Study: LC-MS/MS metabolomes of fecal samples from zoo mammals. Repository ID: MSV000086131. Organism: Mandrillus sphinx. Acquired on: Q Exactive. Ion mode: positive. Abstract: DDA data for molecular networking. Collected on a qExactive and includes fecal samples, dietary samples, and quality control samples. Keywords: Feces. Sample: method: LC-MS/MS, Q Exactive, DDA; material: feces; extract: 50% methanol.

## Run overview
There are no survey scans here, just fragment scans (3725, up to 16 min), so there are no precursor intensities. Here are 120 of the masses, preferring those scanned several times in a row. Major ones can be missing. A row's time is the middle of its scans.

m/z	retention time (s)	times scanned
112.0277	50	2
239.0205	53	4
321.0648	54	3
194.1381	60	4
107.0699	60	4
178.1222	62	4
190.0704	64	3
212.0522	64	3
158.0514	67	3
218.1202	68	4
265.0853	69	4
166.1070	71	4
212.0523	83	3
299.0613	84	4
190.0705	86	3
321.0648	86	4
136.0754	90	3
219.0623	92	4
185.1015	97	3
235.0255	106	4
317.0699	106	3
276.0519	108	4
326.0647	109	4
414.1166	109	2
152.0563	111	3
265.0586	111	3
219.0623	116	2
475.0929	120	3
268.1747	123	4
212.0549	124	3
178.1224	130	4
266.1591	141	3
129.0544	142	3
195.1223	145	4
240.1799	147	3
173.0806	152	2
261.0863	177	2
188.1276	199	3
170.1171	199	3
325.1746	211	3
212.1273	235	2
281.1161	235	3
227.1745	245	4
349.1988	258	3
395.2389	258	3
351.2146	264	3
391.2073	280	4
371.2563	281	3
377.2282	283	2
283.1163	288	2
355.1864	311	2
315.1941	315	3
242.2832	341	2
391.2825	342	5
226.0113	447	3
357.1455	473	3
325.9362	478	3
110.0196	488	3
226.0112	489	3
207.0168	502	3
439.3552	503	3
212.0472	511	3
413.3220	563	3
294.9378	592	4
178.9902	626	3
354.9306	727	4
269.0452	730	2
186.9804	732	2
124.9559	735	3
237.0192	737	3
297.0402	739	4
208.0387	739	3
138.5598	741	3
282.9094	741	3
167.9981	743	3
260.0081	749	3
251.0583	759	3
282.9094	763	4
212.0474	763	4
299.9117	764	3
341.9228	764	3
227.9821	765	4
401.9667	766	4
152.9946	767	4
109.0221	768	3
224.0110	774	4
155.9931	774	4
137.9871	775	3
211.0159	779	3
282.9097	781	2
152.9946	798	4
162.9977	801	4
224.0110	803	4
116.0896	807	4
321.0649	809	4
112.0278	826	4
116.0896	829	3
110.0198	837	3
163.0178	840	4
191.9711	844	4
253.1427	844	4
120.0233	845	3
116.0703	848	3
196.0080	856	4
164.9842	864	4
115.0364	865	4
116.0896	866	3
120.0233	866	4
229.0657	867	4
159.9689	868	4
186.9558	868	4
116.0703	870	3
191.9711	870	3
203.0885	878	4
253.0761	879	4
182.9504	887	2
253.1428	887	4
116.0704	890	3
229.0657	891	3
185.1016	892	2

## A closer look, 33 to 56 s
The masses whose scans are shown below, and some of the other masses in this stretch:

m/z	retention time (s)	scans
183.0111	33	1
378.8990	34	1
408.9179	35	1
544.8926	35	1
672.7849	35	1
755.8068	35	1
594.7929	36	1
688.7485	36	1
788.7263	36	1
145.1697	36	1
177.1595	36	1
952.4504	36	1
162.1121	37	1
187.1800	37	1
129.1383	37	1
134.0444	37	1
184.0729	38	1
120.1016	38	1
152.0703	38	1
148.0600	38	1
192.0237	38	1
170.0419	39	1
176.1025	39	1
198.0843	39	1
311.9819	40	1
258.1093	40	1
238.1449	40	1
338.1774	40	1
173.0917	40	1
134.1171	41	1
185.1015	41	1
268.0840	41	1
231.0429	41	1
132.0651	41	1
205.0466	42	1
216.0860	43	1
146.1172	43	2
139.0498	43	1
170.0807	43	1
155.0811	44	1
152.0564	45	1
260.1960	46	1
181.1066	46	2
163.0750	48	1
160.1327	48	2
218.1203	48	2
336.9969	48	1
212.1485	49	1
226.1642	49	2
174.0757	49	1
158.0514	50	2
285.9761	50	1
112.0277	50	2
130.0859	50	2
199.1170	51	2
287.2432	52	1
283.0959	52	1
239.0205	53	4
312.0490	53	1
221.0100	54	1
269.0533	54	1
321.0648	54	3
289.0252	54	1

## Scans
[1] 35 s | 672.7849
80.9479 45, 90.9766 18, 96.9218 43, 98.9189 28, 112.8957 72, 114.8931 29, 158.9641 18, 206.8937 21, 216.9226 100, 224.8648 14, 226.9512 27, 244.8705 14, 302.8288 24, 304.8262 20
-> Likely inorganic or metal-containing ion.

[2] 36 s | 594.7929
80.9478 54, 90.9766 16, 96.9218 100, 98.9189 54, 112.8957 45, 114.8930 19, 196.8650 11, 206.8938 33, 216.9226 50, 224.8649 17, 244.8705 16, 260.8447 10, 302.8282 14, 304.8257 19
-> Likely inorganic or metal-containing ion.

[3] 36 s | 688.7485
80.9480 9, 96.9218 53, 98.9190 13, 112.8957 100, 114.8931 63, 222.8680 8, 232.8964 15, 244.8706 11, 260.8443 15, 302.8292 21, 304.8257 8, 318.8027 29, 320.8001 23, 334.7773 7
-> Likely inorganic or metal-containing ion.

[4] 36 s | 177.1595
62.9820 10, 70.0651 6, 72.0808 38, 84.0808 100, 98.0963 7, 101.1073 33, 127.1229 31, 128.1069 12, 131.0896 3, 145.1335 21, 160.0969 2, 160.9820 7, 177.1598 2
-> Likely formula C8H20N2O2 ([M+H]+, ion C8H21N2O2+).
Peak assignments: 70.0651 C4H8N+; 72.0808 C4H10N+ (loss of C4H11NO2); 84.0808 C5H10N+; 98.0963 C6H12N+; 101.1073 C5H13N2+ (loss of C3H8O2); 127.1229 C7H15N2+; 128.1069 C7H14NO+; 145.1335 C7H17N2O+ (loss of CH4O); 177.1598 precursor
Chance of each structure for C8H20N2O2 [M+H]+: N'-(2,2-dimethoxyethyl)butane-1,4-diamine, COC(CNCCCCN)OC: 0.23; none of these: 0.77

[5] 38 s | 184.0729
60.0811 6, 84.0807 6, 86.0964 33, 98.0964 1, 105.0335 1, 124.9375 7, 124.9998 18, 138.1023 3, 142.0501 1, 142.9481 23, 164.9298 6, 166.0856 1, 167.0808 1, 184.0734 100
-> C5H15NO4P, seen as [M]+; assigned to Phosphocholine, C[N+](C)(C)CCOP(=O)([O-])O. A better scan would help confirm this.
Peak assignments: 60.0811 C3H10N+ protonated trimethylamine; 84.0807 C5H10N+; 86.0964 C5H12N+ (loss of H3PO4); 124.9998 C2H6O4P+ (loss of C3H9N); 184.0734 precursor
Chance of each structure for C5H14NO4P [M]+: Phosphocholine, C[N+](C)(C)CCOP(=O)([O-])O: 0.91; none of these: 0.09

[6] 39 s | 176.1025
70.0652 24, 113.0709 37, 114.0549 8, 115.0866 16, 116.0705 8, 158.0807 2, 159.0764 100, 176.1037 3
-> Level 2: Citrulline | C6H13N3O3 | [M+H]+ | N(CCCC(N)C(=O)O)C(N)=O.
Peak assignments: 70.0652 C4H8N+ (loss of C2H6N2O3); 113.0709 C5H9N2O+ (loss of CH5NO2); 114.0549 C5H8NO2+ (loss of CH6N2O); 115.0866 C5H11N2O+ (loss of CH3NO2); 116.0705 C5H10NO2+ (loss of CH4N2O); 159.0764 C6H11N2O3+ (loss of NH3); 176.1037 precursor

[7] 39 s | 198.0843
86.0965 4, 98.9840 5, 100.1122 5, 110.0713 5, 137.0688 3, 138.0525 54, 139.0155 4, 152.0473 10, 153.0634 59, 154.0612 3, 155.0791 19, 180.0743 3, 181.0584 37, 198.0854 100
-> Comes out with scan 6, and the two masses fit one molecule, C6H13N3O3, as [M+H]+ there and [M+Na]+ here. C6H13N3O3, seen as [M+Na]+. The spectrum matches Citrulline, NC(=O)NCCCC(N)C(=O)O (MSI level 2).
Peak assignments: 137.0688 C5H10N2NaO+ (loss of CH3NO2); 138.0525 C5H9NNaO2+ (loss of CH4N2O); 153.0634 C5H10N2NaO2+ (loss of CH3NO); 155.0791 C5H12N2NaO2+ (loss of HNCO); 180.0743 C6H11N3NaO2+ (loss of H2O); 181.0584 C6H10N2NaO3+ (loss of NH3); 198.0854 precursor

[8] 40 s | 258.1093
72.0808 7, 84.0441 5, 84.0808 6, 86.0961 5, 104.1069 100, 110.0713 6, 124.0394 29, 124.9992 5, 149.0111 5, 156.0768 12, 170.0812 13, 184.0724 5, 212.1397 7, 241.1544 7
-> Ion formula probably C8H21NO6P+.
Peak assignments: 72.0808 C4H10N+ (loss of C4H11O6P); 84.0441 C4H6NO+; 84.0808 C5H10N+; 86.0961 C5H12N+ (loss of C3H9O6P); 104.1069 C5H14NO+ (loss of C3H7O5P); 124.0394 C6H6NO2+; 124.9992 C2H6O4P+ (loss of C6H15NO2); 170.0812 C8H12NO3+; 184.0724 C5H15NO4P+ (loss of C3H6O2)

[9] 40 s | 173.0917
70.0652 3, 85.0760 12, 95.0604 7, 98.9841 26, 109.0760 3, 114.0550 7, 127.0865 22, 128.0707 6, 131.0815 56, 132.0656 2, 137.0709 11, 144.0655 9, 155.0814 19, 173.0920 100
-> Likely formula C7H12N2O3 ([M+H]+, ion C7H13N2O3+). Likely class: Carboxylic acids and derivatives.
Peak assignments: 70.0652 C4H8N+ (loss of C3H5NO3); 85.0760 C4H9N2+ (loss of C3H4O3); 95.0604 C5H7N2+ (loss of C2H6O3); 109.0760 C6H9N2+ (loss of CH2O2 + H2O); 114.0550 C5H8NO2+ (loss of C2H5NO); 127.0865 C6H11N2O+ (loss of CH2O2); 128.0707 C6H10NO2+ (loss of CH3NO); 131.0815 C5H11N2O2+ (loss of C2H2O); 132.0656 C5H10NO3+ (loss of C2H3N); 137.0709 C7H9N2O+ (loss of 2 H2O); 144.0655 C6H10NO3+ (loss of CH3N); 155.0814 C7H11N2O2+ (loss of H2O); 173.0920 precursor

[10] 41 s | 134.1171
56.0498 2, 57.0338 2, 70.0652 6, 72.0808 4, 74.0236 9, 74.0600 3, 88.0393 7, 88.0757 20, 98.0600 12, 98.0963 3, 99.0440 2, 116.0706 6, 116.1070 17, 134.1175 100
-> Likely formula C6H15NO2 ([M+H]+, ion C6H16NO2+).
Peak assignments: 56.0498 C3H6N+; 57.0338 C3H5O+; 70.0652 C4H8N+; 72.0808 C4H10N+ (loss of C2H6O2); 74.0600 C3H8NO+ (loss of C3H8O); 88.0757 C4H10NO+ (loss of C2H6O); 98.0963 C6H12N+ (loss of 2 H2O); 116.1070 C6H14NO+ (loss of H2O); 134.1175 precursor
Chance of each structure for C6H15NO2 [M+H]+: CC(C)NC(C)C(O)O (in silico): 0.08; 2-(propylamino)propane-1,1-diol, CCCNC(C)C(O)O: 0.06; none of these: 0.86

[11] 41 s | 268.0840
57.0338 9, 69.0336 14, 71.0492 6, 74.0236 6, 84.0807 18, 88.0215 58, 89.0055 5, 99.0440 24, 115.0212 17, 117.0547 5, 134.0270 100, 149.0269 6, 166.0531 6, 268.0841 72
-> Ion formula probably C9H18NO6S+.
Peak assignments: 57.0338 C3H5O+; 69.0336 C4H5O+ (loss of C5H13NO5S); 71.0492 C4H7O+ (loss of C5H11NO5S); 74.0236 C2H4NO2+ (loss of C7H14O4S); 84.0807 C5H10N+ (loss of C4H8O6S); 88.0215 C3H6NS+ (loss of C6H12O6); 89.0055 C3H5OS+ (loss of C6H13NO5); 99.0440 C5H7O2+ (loss of C4H11NO4S); 115.0212 C5H7OS+ (loss of C4H11NO5); 117.0547 C5H9O3+ (loss of C4H9NO3S); 134.0270 C4H8NO2S+ (loss of C5H10O4); 149.0269 C5H9O3S+ (loss of C4H9NO3); 166.0531 C5H12NO3S+ (loss of C4H6O3); 268.0841 precursor
Chance of each structure for C9H17NO6S [M+H]+: S-Ribosyl-homocysteine, NC(CCSCC1OC(O)C(O)C1O)C(=O)O: 0.21; NC(CCSCC(O)C(O)C(=O)CO)C(=O)O: 0.07; none of these: 0.72

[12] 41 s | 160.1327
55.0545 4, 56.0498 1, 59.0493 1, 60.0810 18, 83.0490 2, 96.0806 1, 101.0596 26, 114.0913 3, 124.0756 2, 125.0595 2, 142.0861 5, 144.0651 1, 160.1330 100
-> Ion formula C8H18NO2+; adduct and structure open.
Peak assignments: 55.0545 C4H7+ (loss of C4H11NO2); 60.0810 C3H10N+ (loss of C5H8O2); 83.0490 C5H7O+; 101.0596 C5H9O2+ (loss of C3H9N); 114.0913 C6H12NO+ (loss of C2H6O); 160.1330 precursor

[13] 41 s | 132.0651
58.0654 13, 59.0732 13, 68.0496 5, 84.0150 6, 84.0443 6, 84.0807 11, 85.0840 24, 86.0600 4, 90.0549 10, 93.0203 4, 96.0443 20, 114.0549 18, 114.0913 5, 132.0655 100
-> Likely formula C5H9NO3 ([M+H]+, ion C5H10NO3+).
Peak assignments: 58.0654 C3H8N+ (loss of C2H2O3); 68.0496 C4H6N+ (loss of CH2O2 + H2O); 84.0443 C4H6NO+ (loss of CH4O2); 86.0600 C4H8NO+ (loss of CH2O2); 90.0549 C3H8NO2+ (loss of C2H2O); 96.0443 C5H6NO+ (loss of 2 H2O); 114.0549 C5H8NO2+ (loss of H2O); 132.0655 precursor
Chance of each structure for C5H9NO3 [M+H]+: 2,3,4,5-tetrahydropyridine-3,4,5-triol, OC1C=NCC(O)C1O: 0.07; 4-hydroxy-5-(hydroxymethyl)pyrrolidin-2-one, O=C1CC(O)C(CO)N1: 0.07; 2-(hydroxymethyl)-3,4-dihydro-2H-pyrrole-3,4-diol, OCC1N=CC(O)C1O: 0.05; 5-aminolevulinic acid, NCC(=O)CCC(=O)O: 0.03; none of these: 0.78

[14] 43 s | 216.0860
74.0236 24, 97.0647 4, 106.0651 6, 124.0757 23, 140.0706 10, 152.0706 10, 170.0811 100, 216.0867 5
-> Likely formula C9H13NO5 ([M+H]+, ion C9H14NO5+).
Peak assignments: 74.0236 C2H4NO2+ (loss of C7H10O3); 106.0651 C7H8N+ (loss of C2H6O5); 124.0757 C7H10NO+ (loss of C2H4O4); 140.0706 C7H10NO2+ (loss of C2H4O3); 152.0706 C8H10NO2+ (loss of CH2O2 + H2O); 170.0811 C8H12NO3+ (loss of CH2O2); 216.0867 precursor

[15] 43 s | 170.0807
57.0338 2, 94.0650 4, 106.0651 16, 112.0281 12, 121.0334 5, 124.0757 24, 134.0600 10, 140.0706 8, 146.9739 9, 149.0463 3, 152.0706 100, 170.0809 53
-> Ion formula C8H12NO3+; adduct and structure open.
Peak assignments: 106.0651 C7H8N+ (loss of CH2O2 + H2O); 124.0757 C7H10NO+ (loss of CH2O2); 134.0600 C8H8NO+ (loss of 2 H2O); 140.0706 C7H10NO2+ (loss of CH2O); 152.0706 C8H10NO2+ (loss of H2O); 170.0809 precursor

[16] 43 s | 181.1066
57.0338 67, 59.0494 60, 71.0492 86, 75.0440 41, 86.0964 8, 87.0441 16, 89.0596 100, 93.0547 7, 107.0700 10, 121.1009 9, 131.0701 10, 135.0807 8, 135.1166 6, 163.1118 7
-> Likely formula C7H16O5 ([M+H]+, ion C7H17O5+).
Peak assignments: 57.0338 C3H5O+; 59.0494 C3H7O+ (loss of C4H10O4); 71.0492 C4H7O+; 75.0440 C3H7O2+ (loss of C4H10O3); 87.0441 C4H7O2+; 89.0596 C4H9O2+ (loss of C3H8O3); 93.0547 C3H9O3+ (loss of C4H8O2); 107.0700 C4H11O3+ (loss of C3H6O2); 131.0701 C6H11O3+
Chance of each structure for C7H16O5 [M+H]+: 3-(2-hydroxy-3-methoxypropoxy)propane-1,2-diol, COCC(O)COCC(O)CO: 0.07; 3-[(2S)-3-hydroxy-2-methoxypropoxy]propane-1,2-diol, COC(CO)COCC(O)CO: 0.04; none of these: 0.89

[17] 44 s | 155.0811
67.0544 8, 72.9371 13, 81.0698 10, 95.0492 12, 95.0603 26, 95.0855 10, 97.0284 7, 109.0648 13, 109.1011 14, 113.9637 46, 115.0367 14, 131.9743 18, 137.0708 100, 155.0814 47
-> Elutes with scan 9, and the two masses fit one molecule, C7H12N2O3, as [M+H]+ there and [M+H-H2O]+ here. The ion is then C7H11N2O2+.
Peak assignments: 67.0544 C5H7+ (loss of C2H4N2O2); 81.0698 C6H9+ (loss of CH2N2O2); 95.0492 C6H7O+ (loss of CH4N2O); 95.0603 C5H7N2+ (loss of C2H4O2); 97.0284 C5H5O2+ (loss of C2H6N2); 137.0708 C7H9N2O+ (loss of H2O); 155.0814 precursor

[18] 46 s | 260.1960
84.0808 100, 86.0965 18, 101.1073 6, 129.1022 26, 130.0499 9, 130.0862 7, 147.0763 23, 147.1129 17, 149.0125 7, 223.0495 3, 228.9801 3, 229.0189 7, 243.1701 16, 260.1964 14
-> Likely formula C12H25N3O3 ([M+H]+, ion C12H26N3O3+).
Peak assignments: 84.0808 C5H10N+ (loss of C7H16N2O3); 86.0965 C5H12N+ (loss of C7H14N2O3); 101.1073 C5H13N2+ (loss of C7H13NO3); 129.1022 C6H13N2O+ (loss of C6H13NO2); 130.0499 C5H8NO3+ (loss of C7H18N2); 130.0862 C6H12NO2+ (loss of C6H14N2O); 147.0763 C5H11N2O3+ (loss of C7H15N); 147.1129 C6H15N2O2+ (loss of C6H11NO); 243.1701 C12H23N2O3+ (loss of NH3); 260.1964 precursor

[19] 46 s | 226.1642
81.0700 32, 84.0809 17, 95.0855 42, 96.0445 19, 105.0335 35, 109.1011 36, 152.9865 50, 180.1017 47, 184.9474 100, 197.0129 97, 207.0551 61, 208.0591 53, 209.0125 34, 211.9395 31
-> Low-mass fragments fit 109.1011 C8H13+, 95.0855 C7H11+, 84.0809 C5H10N+, 81.0700 C6H9+.

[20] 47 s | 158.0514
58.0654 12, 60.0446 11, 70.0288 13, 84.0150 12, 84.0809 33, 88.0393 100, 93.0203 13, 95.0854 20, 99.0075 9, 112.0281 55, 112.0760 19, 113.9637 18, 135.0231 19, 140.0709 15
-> Low-mass fragments fit 112.0760 C6H10NO+, 84.0809 C5H10N+.

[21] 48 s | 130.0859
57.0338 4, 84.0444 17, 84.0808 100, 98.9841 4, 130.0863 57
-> Ion formula C6H12NO2+; adduct and structure open. Likely class: Carboxylic acids and derivatives.
Peak assignments: 57.0338 C3H5O+ (loss of C3H7NO); 84.0444 C4H6NO+ (loss of C2H6O); 84.0808 C5H10N+ (loss of CH2O2); 130.0863 precursor

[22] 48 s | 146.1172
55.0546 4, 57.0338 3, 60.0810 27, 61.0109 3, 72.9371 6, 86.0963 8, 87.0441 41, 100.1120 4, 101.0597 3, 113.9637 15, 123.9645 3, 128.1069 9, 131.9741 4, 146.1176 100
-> Ion formula C7H16NO2+; adduct and structure open.
Peak assignments: 55.0546 C4H7+ (loss of C3H9NO2); 57.0338 C3H5O+ (loss of C4H11NO); 60.0810 C3H10N+ (loss of C4H6O2); 86.0963 C5H12N+ (loss of C2H4O2); 87.0441 C4H7O2+ (loss of C3H9N); 100.1120 C6H14N+ (loss of CH2O2); 101.0597 C5H9O2+ (loss of C2H7N); 128.1069 C7H14NO+ (loss of H2O); 146.1176 precursor

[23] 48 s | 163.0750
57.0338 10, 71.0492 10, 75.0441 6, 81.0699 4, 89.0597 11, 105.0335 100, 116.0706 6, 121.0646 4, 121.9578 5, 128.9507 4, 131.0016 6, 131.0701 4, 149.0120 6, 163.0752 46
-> Ion formula C10H11O2+; adduct and structure open.
Peak assignments: 57.0338 C3H5O+ (loss of C7H6O); 71.0492 C4H7O+ (loss of C6H4O); 75.0441 C3H7O2+ (loss of C7H4); 81.0699 C6H9+ (loss of C4H2O2); 105.0335 C7H5O+ (loss of C3H6O); 121.0646 C8H9O+ (loss of C2H2O); 163.0752 precursor
Chance of each structure for C10H10O2 [M+H]+: Benzoylacetone, CC(=O)CC(=O)c1ccccc1: 0.35; Allyl benzoate, C=CCOC(=O)c1ccccc1: 0.15; none of these: 0.50

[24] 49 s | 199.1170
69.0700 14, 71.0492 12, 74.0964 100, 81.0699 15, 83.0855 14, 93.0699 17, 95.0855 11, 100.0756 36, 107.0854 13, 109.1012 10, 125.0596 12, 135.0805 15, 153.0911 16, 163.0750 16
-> Ion formula C7H19O6+; adduct and structure open. This ion alone may not settle the call. Much of the strong signal is not assigned to this ion.

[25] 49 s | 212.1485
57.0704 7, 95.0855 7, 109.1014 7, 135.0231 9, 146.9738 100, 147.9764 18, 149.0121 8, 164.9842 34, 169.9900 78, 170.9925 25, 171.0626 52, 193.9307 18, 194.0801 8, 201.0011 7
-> Ion formula probably C8H22NO5+. This ion alone may not settle the call. Much of the strong signal is not assigned to this ion.

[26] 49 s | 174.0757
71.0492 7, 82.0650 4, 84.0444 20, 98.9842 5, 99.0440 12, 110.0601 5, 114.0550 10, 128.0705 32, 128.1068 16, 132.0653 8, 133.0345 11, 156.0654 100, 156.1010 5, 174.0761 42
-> Ion formula C7H12NO4+; adduct and structure open.
Peak assignments: 71.0492 C4H7O+ (loss of C3H5NO3); 82.0650 C5H8N+ (loss of C2H4O4); 84.0444 C4H6NO+ (loss of C3H6O3); 99.0440 C5H7O2+ (loss of C2H5NO2); 110.0601 C6H8NO+ (loss of CH2O2 + H2O); 114.0550 C5H8NO2+ (loss of C2H4O2); 128.0705 C6H10NO2+ (loss of CH2O2); 132.0653 C5H10NO3+ (loss of C2H2O); 156.0654 C7H10NO3+ (loss of H2O); 174.0761 precursor

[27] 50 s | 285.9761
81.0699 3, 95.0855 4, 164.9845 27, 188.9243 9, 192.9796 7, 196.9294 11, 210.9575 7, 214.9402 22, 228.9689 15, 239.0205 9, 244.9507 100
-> Likely inorganic or metal-containing ion.

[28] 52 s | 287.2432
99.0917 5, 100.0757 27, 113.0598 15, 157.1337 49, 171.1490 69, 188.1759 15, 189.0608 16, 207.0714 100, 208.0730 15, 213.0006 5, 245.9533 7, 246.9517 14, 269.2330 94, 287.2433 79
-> Ion formula C14H31N4O2+; adduct and structure open. A better scan would help confirm this.
Peak assignments: 99.0917 C5H11N2+ (loss of C9H20N2O2); 100.0757 C5H10NO+ (loss of C9H21N3O); 113.0598 C6H9O2+ (loss of C8H22N4); 157.1337 C8H17N2O+ (loss of C6H14N2O); 171.1490 C9H19N2O+ (loss of C5H12N2O); 188.1759 C9H22N3O+ (loss of C5H9NO); 269.2330 C14H29N4O+ (loss of H2O); 287.2433 precursor

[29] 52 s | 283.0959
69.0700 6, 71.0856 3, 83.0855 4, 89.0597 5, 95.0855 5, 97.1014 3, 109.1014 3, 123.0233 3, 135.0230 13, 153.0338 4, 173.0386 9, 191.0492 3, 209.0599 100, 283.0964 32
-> Tentative formulas, best first: C17H15O4+ 0.84. If C17H15O4+: assigned ions: 209.0599 C14H9O2+, 69.0700 C5H9+.

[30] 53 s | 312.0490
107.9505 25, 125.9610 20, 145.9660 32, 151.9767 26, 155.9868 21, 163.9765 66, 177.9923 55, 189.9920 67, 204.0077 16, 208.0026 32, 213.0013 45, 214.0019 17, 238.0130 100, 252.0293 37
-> Reads as iron adduct ion (FeC9H20O8+).

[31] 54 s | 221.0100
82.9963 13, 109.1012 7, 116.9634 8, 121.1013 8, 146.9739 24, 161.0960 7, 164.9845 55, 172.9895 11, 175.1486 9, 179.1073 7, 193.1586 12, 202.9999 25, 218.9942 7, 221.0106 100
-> Reads as iron adduct ion (FeC6H13O5+).

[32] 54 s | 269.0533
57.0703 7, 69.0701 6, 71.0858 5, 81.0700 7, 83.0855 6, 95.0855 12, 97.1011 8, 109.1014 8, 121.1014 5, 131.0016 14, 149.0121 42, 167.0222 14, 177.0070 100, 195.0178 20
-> Likely metal adduct ion.

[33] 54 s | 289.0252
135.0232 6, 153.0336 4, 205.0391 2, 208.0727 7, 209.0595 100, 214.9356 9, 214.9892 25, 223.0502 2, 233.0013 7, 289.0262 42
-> Losses from the precursor: HPO3 to 209.0595. Tentative formulas, best first: C14H10O5P+ 0.20; C15H10ClO4+ 0.08.

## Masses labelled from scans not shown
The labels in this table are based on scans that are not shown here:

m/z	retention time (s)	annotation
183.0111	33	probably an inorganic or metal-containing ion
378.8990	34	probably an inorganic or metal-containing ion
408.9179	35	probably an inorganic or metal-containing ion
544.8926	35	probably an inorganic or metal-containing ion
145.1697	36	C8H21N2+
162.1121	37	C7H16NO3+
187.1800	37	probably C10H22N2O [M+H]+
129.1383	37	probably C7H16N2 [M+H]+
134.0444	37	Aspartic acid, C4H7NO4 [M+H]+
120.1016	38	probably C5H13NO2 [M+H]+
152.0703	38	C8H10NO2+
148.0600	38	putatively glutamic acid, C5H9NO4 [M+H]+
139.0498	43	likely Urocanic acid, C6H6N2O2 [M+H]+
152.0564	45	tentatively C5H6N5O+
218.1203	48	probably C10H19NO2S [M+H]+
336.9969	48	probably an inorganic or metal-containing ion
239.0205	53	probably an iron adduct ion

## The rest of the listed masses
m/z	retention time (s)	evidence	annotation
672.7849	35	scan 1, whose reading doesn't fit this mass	unlabelled
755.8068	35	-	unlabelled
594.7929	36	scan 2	probably an inorganic or metal-containing ion
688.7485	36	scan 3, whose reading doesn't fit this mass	unlabelled
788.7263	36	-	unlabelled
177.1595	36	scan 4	probably C8H20N2O2 [M+H]+
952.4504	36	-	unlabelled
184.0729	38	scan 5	likely Phosphocholine, C5H15NO4P [M]+
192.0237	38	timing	probably [M+2Na-H]+ of the molecule that gives 148.0600 (putatively glutamic acid)
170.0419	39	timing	probably [M+Na]+ of the molecule that gives 148.0600 (putatively glutamic acid)
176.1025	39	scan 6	putatively Citrulline, C6H13N3O3 [M+H]+
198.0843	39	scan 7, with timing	probably [M+Na]+ of the molecule that gives 176.1025 (putatively Citrulline)
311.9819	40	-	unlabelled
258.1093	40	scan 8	tentatively C8H21NO6P+
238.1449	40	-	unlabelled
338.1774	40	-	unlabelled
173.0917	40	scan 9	probably C7H12N2O3 [M+H]+
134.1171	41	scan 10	probably C6H15NO2 [M+H]+
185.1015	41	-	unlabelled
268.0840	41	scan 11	tentatively C9H18NO6S+
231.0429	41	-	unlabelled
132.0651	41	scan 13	probably C5H9NO3 [M+H]+
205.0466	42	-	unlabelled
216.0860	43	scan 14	probably C9H13NO5 [M+H]+
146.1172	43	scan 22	C7H16NO2+
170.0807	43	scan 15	C8H12NO3+
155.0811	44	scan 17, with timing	probably [M+H-H2O]+ of the molecule that gives 173.0917 (C7H12N2O3)
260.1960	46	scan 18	probably C12H25N3O3 [M+H]+
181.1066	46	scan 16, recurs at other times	probably C7H16O5 [M+H]+ (perhaps background, or a peak's tail)
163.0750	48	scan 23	C10H11O2+
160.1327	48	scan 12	C8H18NO2+
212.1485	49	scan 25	tentatively C8H22NO5+ (the spectrum may be mixed)
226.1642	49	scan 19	unlabelled
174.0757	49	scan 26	C7H12NO4+
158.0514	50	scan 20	unlabelled
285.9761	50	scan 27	probably an inorganic or metal-containing ion
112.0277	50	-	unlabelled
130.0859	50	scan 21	C6H12NO2+
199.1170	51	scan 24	probably C7H19O6+ (the spectrum may be mixed)
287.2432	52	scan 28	probably C14H31N4O2+
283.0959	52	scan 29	unlabelled
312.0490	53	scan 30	probably an iron adduct ion
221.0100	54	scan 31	probably an iron adduct ion
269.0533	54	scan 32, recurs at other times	probably a metal adduct ion (perhaps background, or a peak's tail)
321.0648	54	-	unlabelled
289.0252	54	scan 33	unlabelled

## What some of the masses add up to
- At 38 s, 3 masses probably come from one molecule, putatively glutamic acid (C5H9NO4): 148.0600 [M+H]+, 170.0419 [M+Na]+ and 192.0237 [M+2Na-H]+.
- At 39 s, 2 masses probably come from one molecule, putatively Citrulline (C6H13N3O3): 176.1025 [M+H]+ and 198.0843 [M+Na]+.
- At 40 s, 2 masses probably come from one molecule, C7H12N2O3: 173.0917 [M+H]+ and 155.0811 [M+H-H2O]+.